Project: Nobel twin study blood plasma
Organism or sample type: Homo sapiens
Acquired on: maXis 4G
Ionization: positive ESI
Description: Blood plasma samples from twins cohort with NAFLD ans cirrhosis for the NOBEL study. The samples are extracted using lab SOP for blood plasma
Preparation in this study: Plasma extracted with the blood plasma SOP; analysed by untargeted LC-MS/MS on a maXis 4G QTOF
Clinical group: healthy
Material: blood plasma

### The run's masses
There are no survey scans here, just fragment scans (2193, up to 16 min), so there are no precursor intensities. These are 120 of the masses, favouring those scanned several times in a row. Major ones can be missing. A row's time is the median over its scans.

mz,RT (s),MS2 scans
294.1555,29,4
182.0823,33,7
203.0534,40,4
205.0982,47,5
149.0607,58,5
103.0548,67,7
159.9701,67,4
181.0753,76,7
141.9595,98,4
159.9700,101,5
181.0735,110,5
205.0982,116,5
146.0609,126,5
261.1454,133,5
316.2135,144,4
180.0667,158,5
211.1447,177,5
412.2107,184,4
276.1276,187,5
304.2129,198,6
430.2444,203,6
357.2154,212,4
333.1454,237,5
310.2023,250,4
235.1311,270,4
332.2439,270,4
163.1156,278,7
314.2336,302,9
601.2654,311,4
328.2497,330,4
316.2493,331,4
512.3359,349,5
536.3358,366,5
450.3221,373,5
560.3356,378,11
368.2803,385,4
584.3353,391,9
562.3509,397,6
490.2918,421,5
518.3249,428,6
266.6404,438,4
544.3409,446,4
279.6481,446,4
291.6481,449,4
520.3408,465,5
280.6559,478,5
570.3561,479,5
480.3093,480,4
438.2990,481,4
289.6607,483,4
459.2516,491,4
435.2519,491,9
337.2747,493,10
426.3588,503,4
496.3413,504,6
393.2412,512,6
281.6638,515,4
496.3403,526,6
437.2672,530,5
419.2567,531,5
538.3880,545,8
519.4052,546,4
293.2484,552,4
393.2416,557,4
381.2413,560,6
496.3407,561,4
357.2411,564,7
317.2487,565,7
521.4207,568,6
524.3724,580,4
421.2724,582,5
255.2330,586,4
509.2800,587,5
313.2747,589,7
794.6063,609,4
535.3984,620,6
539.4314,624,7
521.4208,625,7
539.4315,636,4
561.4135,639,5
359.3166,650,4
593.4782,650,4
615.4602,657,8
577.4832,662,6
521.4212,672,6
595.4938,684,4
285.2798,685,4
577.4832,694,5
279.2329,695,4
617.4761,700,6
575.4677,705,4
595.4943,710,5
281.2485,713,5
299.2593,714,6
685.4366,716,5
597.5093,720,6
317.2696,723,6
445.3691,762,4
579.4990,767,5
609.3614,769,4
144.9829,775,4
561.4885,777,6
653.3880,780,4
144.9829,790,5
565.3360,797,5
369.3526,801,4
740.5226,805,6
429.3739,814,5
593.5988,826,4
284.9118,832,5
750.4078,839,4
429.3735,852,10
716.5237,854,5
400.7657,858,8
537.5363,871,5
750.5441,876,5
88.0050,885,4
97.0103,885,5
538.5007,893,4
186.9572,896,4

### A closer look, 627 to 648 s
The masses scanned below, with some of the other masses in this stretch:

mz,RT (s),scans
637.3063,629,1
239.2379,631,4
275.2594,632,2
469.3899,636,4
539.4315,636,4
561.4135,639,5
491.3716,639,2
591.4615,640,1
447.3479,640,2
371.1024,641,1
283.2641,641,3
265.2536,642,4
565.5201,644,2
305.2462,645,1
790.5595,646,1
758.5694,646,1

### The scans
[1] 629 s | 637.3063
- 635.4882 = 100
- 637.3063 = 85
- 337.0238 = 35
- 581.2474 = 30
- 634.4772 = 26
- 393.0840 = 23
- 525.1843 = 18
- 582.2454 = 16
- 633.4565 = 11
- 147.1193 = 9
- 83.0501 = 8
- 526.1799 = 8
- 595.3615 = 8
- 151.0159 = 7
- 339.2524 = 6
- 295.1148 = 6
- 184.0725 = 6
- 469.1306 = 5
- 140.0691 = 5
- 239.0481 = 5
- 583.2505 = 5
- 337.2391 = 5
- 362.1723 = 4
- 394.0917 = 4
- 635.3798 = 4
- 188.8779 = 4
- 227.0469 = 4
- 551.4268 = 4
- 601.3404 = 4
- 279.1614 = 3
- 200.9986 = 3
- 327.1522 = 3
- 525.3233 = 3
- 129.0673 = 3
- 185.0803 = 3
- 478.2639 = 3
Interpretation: Mass differences fit C4H8 to 581.2474. Low-mass fragments fit 83.0501 C5H7O+. No formula scored well. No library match.

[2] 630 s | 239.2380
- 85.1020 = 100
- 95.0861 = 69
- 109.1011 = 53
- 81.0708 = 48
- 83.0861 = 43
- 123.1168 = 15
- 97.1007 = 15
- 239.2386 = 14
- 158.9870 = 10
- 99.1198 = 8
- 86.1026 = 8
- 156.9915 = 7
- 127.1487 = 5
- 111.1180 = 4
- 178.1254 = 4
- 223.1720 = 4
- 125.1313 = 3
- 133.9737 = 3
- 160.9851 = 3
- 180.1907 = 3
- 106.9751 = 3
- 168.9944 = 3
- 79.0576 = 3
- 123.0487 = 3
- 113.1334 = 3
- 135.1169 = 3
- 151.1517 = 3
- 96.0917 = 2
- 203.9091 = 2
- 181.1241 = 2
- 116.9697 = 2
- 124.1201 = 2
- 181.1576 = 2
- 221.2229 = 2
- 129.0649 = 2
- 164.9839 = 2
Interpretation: The ion is C16H31O+. Confidence 1.00. Class: Fatty Acyls.
Fragment ions:
- 239.2386: precursor
- 127.1487: C9H19+
- 123.1168: C9H15+
- 111.1180: C8H15+
- 109.1011: C8H13+
- 95.0861: C7H11+
- 85.1020: C6H13+
- 83.0861: C6H11+
- 81.0708: C6H9+

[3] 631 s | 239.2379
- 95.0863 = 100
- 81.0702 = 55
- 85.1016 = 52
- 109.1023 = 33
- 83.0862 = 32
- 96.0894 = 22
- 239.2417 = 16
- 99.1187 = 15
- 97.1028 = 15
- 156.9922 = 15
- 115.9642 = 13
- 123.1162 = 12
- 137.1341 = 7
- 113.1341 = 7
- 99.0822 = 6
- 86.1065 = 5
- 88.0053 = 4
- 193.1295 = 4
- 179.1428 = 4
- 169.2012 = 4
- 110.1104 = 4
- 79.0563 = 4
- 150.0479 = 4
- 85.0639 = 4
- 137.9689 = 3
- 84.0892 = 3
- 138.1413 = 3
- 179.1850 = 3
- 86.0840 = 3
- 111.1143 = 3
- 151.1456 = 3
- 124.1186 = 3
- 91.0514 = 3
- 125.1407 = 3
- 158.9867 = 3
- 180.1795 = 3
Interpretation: The ion is C16H31O+. Confidence 1.00. Class: Fatty Acyls.
Fragment ions:
- 137.1341: C10H17+
- 109.1023: C8H13+
- 95.0863: C7H11+
- 85.1016: C6H13+
- 83.0862: C6H11+
- 81.0702: C6H9+

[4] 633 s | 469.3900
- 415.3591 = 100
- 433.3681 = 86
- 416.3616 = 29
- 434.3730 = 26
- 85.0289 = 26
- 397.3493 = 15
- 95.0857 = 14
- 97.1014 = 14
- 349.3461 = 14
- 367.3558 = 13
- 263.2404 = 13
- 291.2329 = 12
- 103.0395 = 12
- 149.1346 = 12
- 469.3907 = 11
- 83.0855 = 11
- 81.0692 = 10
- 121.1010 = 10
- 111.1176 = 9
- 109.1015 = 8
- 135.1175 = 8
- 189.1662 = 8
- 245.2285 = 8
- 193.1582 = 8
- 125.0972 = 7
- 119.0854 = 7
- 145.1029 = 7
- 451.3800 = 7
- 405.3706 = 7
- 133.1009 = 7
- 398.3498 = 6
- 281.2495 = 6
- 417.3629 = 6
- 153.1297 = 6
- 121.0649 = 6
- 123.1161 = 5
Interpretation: Tentative composition C28H53O5+. Confidence 0.74.
Fragment ions:
- 469.3907: precursor
- 451.3800: C28H51O4+
- 433.3681: C28H49O3+
- 415.3591: C28H47O2+
- 397.3493: C28H45O+
- 281.2495: C18H33O2+
- 245.2285: C18H29+
- 145.1029: C11H13+
- 135.1175: C10H15+
- 133.1009: C10H13+
- 125.0972: C8H13O+
- 121.1010: C9H13+
- 121.0649: C8H9O+
- 119.0854: C9H11+
- 111.1176: C8H15+
- 109.1015: C8H13+
- 103.0395: C4H7O3+
- 97.1014: C7H13+
- 95.0857: C7H11+
- 85.0289: C4H5O2+
- 83.0855: C6H11+

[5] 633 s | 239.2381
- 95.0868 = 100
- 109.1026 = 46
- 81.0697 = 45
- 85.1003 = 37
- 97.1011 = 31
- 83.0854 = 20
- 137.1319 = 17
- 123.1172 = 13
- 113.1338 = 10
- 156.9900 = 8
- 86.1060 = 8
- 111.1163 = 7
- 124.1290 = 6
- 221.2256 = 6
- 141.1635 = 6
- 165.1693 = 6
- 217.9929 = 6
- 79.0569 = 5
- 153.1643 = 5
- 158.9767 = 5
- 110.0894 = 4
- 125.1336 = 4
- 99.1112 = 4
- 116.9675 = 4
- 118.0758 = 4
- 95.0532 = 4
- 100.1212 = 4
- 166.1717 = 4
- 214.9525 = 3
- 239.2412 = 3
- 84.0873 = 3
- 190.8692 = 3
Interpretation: The ion is C16H31O+. Confidence 1.00. Class: Fatty Acyls.
Fragment ions:
- 153.1643: C11H21+
- 125.1336: C9H17+
- 123.1172: C9H15+
- 113.1338: C8H17+
- 109.1026: C8H13+
- 97.1011: C7H13+
- 95.0868: C7H11+
- 83.0854: C6H11+
- 81.0697: C6H9+

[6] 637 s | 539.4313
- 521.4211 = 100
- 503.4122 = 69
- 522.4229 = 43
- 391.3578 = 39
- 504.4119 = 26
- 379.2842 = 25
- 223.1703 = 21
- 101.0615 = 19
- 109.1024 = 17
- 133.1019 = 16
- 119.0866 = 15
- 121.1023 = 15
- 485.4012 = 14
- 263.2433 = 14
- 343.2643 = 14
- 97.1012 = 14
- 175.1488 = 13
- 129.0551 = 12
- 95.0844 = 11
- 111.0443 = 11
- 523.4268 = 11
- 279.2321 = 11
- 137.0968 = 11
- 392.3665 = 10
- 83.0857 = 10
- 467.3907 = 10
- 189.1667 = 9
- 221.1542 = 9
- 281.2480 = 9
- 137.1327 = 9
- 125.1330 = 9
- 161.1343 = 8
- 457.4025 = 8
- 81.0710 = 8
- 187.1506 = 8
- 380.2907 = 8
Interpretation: Likely formula C32H58O6 ([M+H]+, ion C32H59O6+). Confidence 0.73.
Fragment ions:
- 521.4211: C32H57O5+
- 503.4122: C32H55O4+
- 485.4012: C32H53O3+
- 467.3907: C32H51O2+
- 391.3578: C26H47O2+
- 281.2480: C18H33O2+
- 279.2321: C18H31O2+
- 223.1703: C14H23O2+
- 221.1542: C14H21O2+
- 175.1488: C13H19+
- 161.1343: C12H17+
- 137.1327: C10H17+
- 137.0968: C9H13O+
- 133.1019: C10H13+
- 129.0551: C6H9O3+
- 125.1330: C9H17+
- 121.1023: C9H13+
- 119.0866: C9H11+
- 111.0443: C6H7O2+
- 109.1024: C8H13+
- 97.1012: C7H13+
- 83.0857: C6H11+
- 81.0710: C6H9+

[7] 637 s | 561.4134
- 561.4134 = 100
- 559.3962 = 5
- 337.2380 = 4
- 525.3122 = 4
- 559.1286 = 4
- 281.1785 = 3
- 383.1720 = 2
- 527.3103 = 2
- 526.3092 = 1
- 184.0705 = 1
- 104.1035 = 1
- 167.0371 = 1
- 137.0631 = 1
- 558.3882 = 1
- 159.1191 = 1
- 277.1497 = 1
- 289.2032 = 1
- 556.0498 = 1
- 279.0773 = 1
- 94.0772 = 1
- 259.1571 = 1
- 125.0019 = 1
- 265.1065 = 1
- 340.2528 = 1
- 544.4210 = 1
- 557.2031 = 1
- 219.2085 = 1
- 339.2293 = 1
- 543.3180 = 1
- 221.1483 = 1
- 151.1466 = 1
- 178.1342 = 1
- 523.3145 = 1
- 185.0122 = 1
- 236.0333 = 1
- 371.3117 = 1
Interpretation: Appears at about the same time as scan 6, and together they fit one molecule, C32H58O6, as [M+H]+ there and [M+Na]+ here. So this ion is probably C32H58NaO6+.

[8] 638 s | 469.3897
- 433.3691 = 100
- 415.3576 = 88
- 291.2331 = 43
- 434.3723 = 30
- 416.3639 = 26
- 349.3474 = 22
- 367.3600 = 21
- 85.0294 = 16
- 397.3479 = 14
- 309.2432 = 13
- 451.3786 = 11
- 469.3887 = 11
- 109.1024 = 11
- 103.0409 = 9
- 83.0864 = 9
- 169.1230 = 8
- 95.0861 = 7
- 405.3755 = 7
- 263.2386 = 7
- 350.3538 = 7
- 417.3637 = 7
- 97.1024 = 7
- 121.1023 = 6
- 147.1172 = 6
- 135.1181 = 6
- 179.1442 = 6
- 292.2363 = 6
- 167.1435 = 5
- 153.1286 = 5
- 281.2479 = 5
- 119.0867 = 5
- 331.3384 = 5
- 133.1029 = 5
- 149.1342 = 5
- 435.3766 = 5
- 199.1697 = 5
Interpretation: Tentative composition C28H53O5+. Confidence 0.74.
Fragment ions:
- 469.3887: precursor
- 451.3786: C28H51O4+
- 433.3691: C28H49O3+
- 415.3576: C28H47O2+
- 405.3755: C27H49O2+
- 397.3479: C28H45O+
- 367.3600: C24H47O2+
- 349.3474: C24H45O+
- 331.3384: C24H43+
- 309.2432: C19H33O3+
- 281.2479: C18H33O2+
- 263.2386: C18H31O+
- 199.1697: C12H23O2+
- 179.1442: C12H19O+
- 169.1230: C10H17O2+
- 167.1435: C11H19O+
- 153.1286: C10H17O+
- 149.1342: C11H17+
- 147.1172: C11H15+
- 135.1181: C10H15+
- 133.1029: C10H13+
- 121.1023: C9H13+
- 119.0867: C9H11+
- 109.1024: C8H13+
- 97.1024: C7H13+
- 95.0861: C7H11+
- 85.0294: C4H5O2+
- 83.0864: C6H11+

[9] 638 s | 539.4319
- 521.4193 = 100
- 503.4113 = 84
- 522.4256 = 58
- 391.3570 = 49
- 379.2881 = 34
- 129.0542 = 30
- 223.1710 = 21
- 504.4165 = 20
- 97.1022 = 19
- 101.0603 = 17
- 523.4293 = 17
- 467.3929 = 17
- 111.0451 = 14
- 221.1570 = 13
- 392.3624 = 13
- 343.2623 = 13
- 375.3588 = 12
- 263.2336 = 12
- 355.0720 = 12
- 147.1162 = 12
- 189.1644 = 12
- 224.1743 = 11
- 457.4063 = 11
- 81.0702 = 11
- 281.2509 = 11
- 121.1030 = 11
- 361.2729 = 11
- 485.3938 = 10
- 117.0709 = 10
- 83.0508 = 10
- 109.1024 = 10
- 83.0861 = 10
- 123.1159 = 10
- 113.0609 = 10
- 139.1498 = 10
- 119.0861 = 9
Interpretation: The ion is C32H59O6+. A better scan would help confirm this.

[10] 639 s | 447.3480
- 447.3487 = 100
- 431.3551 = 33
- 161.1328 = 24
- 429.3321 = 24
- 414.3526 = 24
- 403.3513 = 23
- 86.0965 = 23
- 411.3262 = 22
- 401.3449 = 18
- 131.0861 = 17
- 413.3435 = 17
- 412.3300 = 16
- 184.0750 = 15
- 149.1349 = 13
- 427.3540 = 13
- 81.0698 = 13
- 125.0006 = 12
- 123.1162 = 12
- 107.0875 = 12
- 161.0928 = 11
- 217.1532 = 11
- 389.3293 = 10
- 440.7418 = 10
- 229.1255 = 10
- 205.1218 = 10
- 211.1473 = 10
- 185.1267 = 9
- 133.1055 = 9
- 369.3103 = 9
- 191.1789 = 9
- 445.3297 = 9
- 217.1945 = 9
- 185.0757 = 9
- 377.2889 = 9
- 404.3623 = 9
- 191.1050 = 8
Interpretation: Mass differences fit CH2O2 to 401.3449. Low-mass fragments fit 161.1328 C12H17+, 161.0928 C6H13N2O3+, 131.0861 C10H11+, 86.0965 C5H12N+, 81.0698 C6H9+. No formula scored well. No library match.

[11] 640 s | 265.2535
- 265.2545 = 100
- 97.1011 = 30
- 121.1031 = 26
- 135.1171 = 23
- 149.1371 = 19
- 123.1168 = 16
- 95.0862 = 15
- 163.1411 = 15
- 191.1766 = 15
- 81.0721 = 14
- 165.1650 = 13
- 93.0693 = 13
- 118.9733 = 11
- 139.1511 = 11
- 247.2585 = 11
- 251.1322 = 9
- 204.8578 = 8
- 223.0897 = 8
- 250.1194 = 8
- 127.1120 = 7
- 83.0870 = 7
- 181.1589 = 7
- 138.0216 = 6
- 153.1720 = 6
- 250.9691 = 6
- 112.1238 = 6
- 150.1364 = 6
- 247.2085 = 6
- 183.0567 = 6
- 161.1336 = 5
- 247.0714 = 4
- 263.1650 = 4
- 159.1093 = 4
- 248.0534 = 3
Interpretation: The ion is C18H33O+.

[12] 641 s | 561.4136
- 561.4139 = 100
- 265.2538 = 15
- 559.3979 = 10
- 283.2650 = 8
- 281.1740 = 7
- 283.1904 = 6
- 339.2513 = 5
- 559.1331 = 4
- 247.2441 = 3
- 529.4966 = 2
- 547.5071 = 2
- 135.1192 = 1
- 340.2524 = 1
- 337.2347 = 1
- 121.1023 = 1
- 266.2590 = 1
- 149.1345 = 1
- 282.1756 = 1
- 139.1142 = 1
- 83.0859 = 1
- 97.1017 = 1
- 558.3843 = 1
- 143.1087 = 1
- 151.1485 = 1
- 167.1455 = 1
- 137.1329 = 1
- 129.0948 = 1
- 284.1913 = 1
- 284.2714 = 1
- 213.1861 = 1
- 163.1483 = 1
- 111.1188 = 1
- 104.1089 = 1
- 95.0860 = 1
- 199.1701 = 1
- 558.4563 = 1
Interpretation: Appears at about the same time as scan 6, and together they fit one molecule, C32H58O6, as [M+H]+ there and [M+Na]+ here. The ion is then C32H58NaO6+.
Fragment ions:
- 561.4139: precursor
- 339.2513: C18H36NaO4+
- 283.2650: C18H35O2+
- 283.1904: C14H28NaO4+
- 281.1740: C14H26NaO4+
- 265.2538: C18H33O+
- 247.2441: C18H31+
- 213.1861: C13H25O2+
- 151.1485: C11H19+
- 137.1329: C10H17+
- 121.1023: C9H13+
- 97.1017: C7H13+
- 83.0859: C6H11+

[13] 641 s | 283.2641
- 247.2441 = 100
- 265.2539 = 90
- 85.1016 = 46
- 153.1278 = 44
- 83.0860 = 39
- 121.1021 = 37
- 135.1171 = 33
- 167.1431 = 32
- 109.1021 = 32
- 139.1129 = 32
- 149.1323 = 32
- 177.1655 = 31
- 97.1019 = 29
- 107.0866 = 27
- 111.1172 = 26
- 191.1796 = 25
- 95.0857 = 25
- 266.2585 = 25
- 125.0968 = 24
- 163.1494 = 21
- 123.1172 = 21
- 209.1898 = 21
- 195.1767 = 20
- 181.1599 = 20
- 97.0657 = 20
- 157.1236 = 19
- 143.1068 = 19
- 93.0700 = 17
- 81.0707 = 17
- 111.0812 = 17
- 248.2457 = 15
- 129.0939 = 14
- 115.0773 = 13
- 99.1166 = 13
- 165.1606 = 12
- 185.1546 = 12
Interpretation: The ion is C18H35O2+. Confidence 1.00.
Fragment ions:
- 265.2539: C18H33O+
- 247.2441: C18H31+
- 185.1546: C11H21O2+
- 181.1599: C12H21O+
- 167.1431: C11H19O+
- 157.1236: C9H17O2+
- 153.1278: C10H17O+
- 143.1068: C8H15O2+
- 139.1129: C9H15O+
- 135.1171: C10H15+
- 125.0968: C8H13O+
- 123.1172: C9H15+
- 121.1021: C9H13+
- 111.1172: C8H15+
- 111.0812: C7H11O+
- 109.1021: C8H13+
- 107.0866: C8H11+
- 99.1166: C7H15+
- 97.1019: C7H13+
- 97.0657: C6H9O+
- 95.0857: C7H11+
- 93.0700: C7H9+
- 85.1016: C6H13+
- 83.0860: C6H11+
- 81.0707: C6H9+

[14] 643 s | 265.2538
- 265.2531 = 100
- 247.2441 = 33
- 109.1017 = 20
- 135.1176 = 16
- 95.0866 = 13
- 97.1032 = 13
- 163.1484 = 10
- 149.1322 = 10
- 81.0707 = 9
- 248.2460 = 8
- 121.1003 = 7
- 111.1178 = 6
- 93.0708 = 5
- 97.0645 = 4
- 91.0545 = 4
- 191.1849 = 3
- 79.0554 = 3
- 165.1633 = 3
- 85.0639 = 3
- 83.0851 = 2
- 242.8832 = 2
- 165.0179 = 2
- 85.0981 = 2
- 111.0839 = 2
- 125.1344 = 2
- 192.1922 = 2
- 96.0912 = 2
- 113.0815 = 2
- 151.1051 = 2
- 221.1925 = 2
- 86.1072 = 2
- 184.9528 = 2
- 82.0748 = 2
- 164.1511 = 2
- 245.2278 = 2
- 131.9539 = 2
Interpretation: The ion is C18H33O+. A better scan would help confirm this. Confidence 0.97.
Fragment ions:
- 265.2531: precursor
- 247.2441: C18H31+
- 163.1484: C12H19+
- 135.1176: C10H15+
- 111.1178: C8H15+
- 109.1017: C8H13+
- 97.0645: C6H9O+
- 95.0866: C7H11+
- 93.0708: C7H9+
- 91.0545: C7H7+
- 83.0851: C6H11+
- 81.0707: C6H9+
- 79.0554: C6H7+

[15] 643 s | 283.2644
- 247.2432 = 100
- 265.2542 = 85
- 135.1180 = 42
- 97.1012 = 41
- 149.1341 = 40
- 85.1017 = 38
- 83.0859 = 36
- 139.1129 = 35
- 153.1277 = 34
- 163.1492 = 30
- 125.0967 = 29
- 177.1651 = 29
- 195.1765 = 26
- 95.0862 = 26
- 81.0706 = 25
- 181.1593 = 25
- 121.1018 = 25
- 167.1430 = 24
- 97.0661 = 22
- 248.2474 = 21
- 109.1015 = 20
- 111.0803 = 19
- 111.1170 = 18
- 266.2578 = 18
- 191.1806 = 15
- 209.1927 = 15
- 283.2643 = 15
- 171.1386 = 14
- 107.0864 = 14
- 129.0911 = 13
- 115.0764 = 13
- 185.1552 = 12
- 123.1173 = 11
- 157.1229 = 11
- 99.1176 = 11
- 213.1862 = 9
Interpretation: The ion is C18H35O2+. Confidence 1.00.
Fragment ions:
- 283.2643: precursor
- 265.2542: C18H33O+
- 247.2432: C18H31+
- 213.1862: C13H25O2+
- 195.1765: C13H23O+
- 185.1552: C11H21O2+
- 181.1593: C12H21O+
- 171.1386: C10H19O2+
- 167.1430: C11H19O+
- 157.1229: C9H17O2+
- 153.1277: C10H17O+
- 149.1341: C11H17+
- 139.1129: C9H15O+
- 135.1180: C10H15+
- 129.0911: C7H13O2+
- 125.0967: C8H13O+
- 123.1173: C9H15+
- 121.1018: C9H13+
- 115.0764: C6H11O2+
- 111.1170: C8H15+
- 111.0803: C7H11O+
- 109.1015: C8H13+
- 107.0864: C8H11+
- 99.1176: C7H15+
- 97.1012: C7H13+
- 97.0661: C6H9O+
- 95.0862: C7H11+
- 85.1017: C6H13+
- 83.0859: C6H11+
- 81.0706: C6H9+

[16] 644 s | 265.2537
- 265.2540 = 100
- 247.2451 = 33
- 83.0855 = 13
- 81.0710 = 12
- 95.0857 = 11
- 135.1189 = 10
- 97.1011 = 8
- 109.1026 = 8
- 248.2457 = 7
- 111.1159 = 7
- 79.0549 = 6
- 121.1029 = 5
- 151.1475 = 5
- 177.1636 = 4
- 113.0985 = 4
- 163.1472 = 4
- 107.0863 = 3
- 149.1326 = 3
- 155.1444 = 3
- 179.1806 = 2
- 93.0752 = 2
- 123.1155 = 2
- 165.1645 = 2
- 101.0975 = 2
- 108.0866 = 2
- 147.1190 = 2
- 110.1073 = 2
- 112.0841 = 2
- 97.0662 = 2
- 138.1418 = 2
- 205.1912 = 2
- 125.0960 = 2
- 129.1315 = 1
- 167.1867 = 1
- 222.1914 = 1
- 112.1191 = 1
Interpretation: The ion is C18H33O+. A better scan would help confirm this.

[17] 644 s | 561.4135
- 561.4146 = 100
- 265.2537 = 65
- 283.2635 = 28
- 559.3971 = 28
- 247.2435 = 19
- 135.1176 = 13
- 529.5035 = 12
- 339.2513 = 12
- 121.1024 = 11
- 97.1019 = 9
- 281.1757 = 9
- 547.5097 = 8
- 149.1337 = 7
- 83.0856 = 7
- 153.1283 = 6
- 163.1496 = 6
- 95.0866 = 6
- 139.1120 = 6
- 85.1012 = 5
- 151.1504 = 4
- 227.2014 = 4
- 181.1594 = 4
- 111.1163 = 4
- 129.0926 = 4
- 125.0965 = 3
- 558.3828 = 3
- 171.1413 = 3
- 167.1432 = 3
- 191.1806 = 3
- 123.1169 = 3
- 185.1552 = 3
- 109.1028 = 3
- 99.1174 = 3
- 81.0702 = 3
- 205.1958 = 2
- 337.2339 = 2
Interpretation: Comes out with scan 6, and the two masses fit one molecule, C32H58O6, as [M+H]+ there and [M+Na]+ here. Without that clue: Low-mass fragments fit 163.1496 C12H19+, 153.1283 C10H17O+, 149.1337 C11H17+, 135.1176 C10H15+, 121.1024 C9H13+, 97.1019 C7H13+, 95.0866 C7H11+, 85.1012 C6H13+, 83.0856 C6H11+. No formula scored well. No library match.

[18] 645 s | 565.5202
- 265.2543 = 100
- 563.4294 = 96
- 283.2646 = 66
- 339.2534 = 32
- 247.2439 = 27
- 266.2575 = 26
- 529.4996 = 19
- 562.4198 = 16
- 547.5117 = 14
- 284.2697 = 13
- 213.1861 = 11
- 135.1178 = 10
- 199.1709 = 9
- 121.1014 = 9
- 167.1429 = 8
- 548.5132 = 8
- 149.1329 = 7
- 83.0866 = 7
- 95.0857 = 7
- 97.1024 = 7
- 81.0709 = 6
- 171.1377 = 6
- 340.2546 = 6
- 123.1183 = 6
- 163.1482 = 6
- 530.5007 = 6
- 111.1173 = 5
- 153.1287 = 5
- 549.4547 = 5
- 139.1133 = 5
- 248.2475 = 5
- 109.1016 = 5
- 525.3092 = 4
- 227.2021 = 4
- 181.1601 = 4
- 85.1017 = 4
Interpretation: The ion is C36H69O4+. Confidence 1.00.
Fragment ions:
- 547.5117: C36H67O3+
- 529.4996: C36H65O2+
- 339.2534: C20H35O4+
- 283.2646: C18H35O2+
- 265.2543: C18H33O+
- 247.2439: C18H31+
- 227.2021: C14H27O2+
- 213.1861: C13H25O2+
- 199.1709: C12H23O2+
- 181.1601: C12H21O+
- 163.1482: C12H19+
- 153.1287: C10H17O+
- 149.1329: C11H17+
- 139.1133: C9H15O+
- 135.1178: C10H15+
- 123.1183: C9H15+
- 121.1014: C9H13+
- 111.1173: C8H15+
- 109.1016: C8H13+
- 97.1024: C7H13+
- 95.0857: C7H11+
- 85.1017: C6H13+
- 83.0866: C6H11+
- 81.0709: C6H9+

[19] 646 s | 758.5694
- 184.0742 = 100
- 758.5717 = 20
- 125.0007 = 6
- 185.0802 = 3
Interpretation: PC 34:2, C42H80NO8P, [M+H]+; phosphatidylcholine by its class-specific fragments.
Fragment ions:
- 758.5717: precursor
- 184.0742: C5H15NO4P+
- 125.0007: C2H6O4P+

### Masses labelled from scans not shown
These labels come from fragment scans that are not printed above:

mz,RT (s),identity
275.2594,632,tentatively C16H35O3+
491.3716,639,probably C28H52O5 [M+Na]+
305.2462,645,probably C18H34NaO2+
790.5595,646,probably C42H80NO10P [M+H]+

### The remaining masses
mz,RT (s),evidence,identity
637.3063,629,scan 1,unlabelled
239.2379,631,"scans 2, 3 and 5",C16H31O+
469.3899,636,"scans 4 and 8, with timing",probably [M+H]+ of the molecule that gives 491.3716 (C28H52O5)
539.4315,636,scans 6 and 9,probably C32H58O6 [M+H]+
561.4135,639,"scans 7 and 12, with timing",probably [M+Na]+ of the molecule that gives 539.4315 (C32H58O6)
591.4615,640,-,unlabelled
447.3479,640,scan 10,unlabelled
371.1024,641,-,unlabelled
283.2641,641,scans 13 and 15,C18H35O2+
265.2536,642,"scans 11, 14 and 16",probably C18H33O+
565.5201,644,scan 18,C36H69O4+
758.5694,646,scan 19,"PC 34:2, C42H80NO8P [M+H]+"

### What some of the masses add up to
- At 636 s, 2 masses probably come from one molecule, C32H58O6: 539.4315 [M+H]+ and 561.4135 [M+Na]+.
- At 639 s, 2 masses probably come from one molecule, C28H52O5: 491.3716 [M+Na]+ and 469.3899 [M+H]+.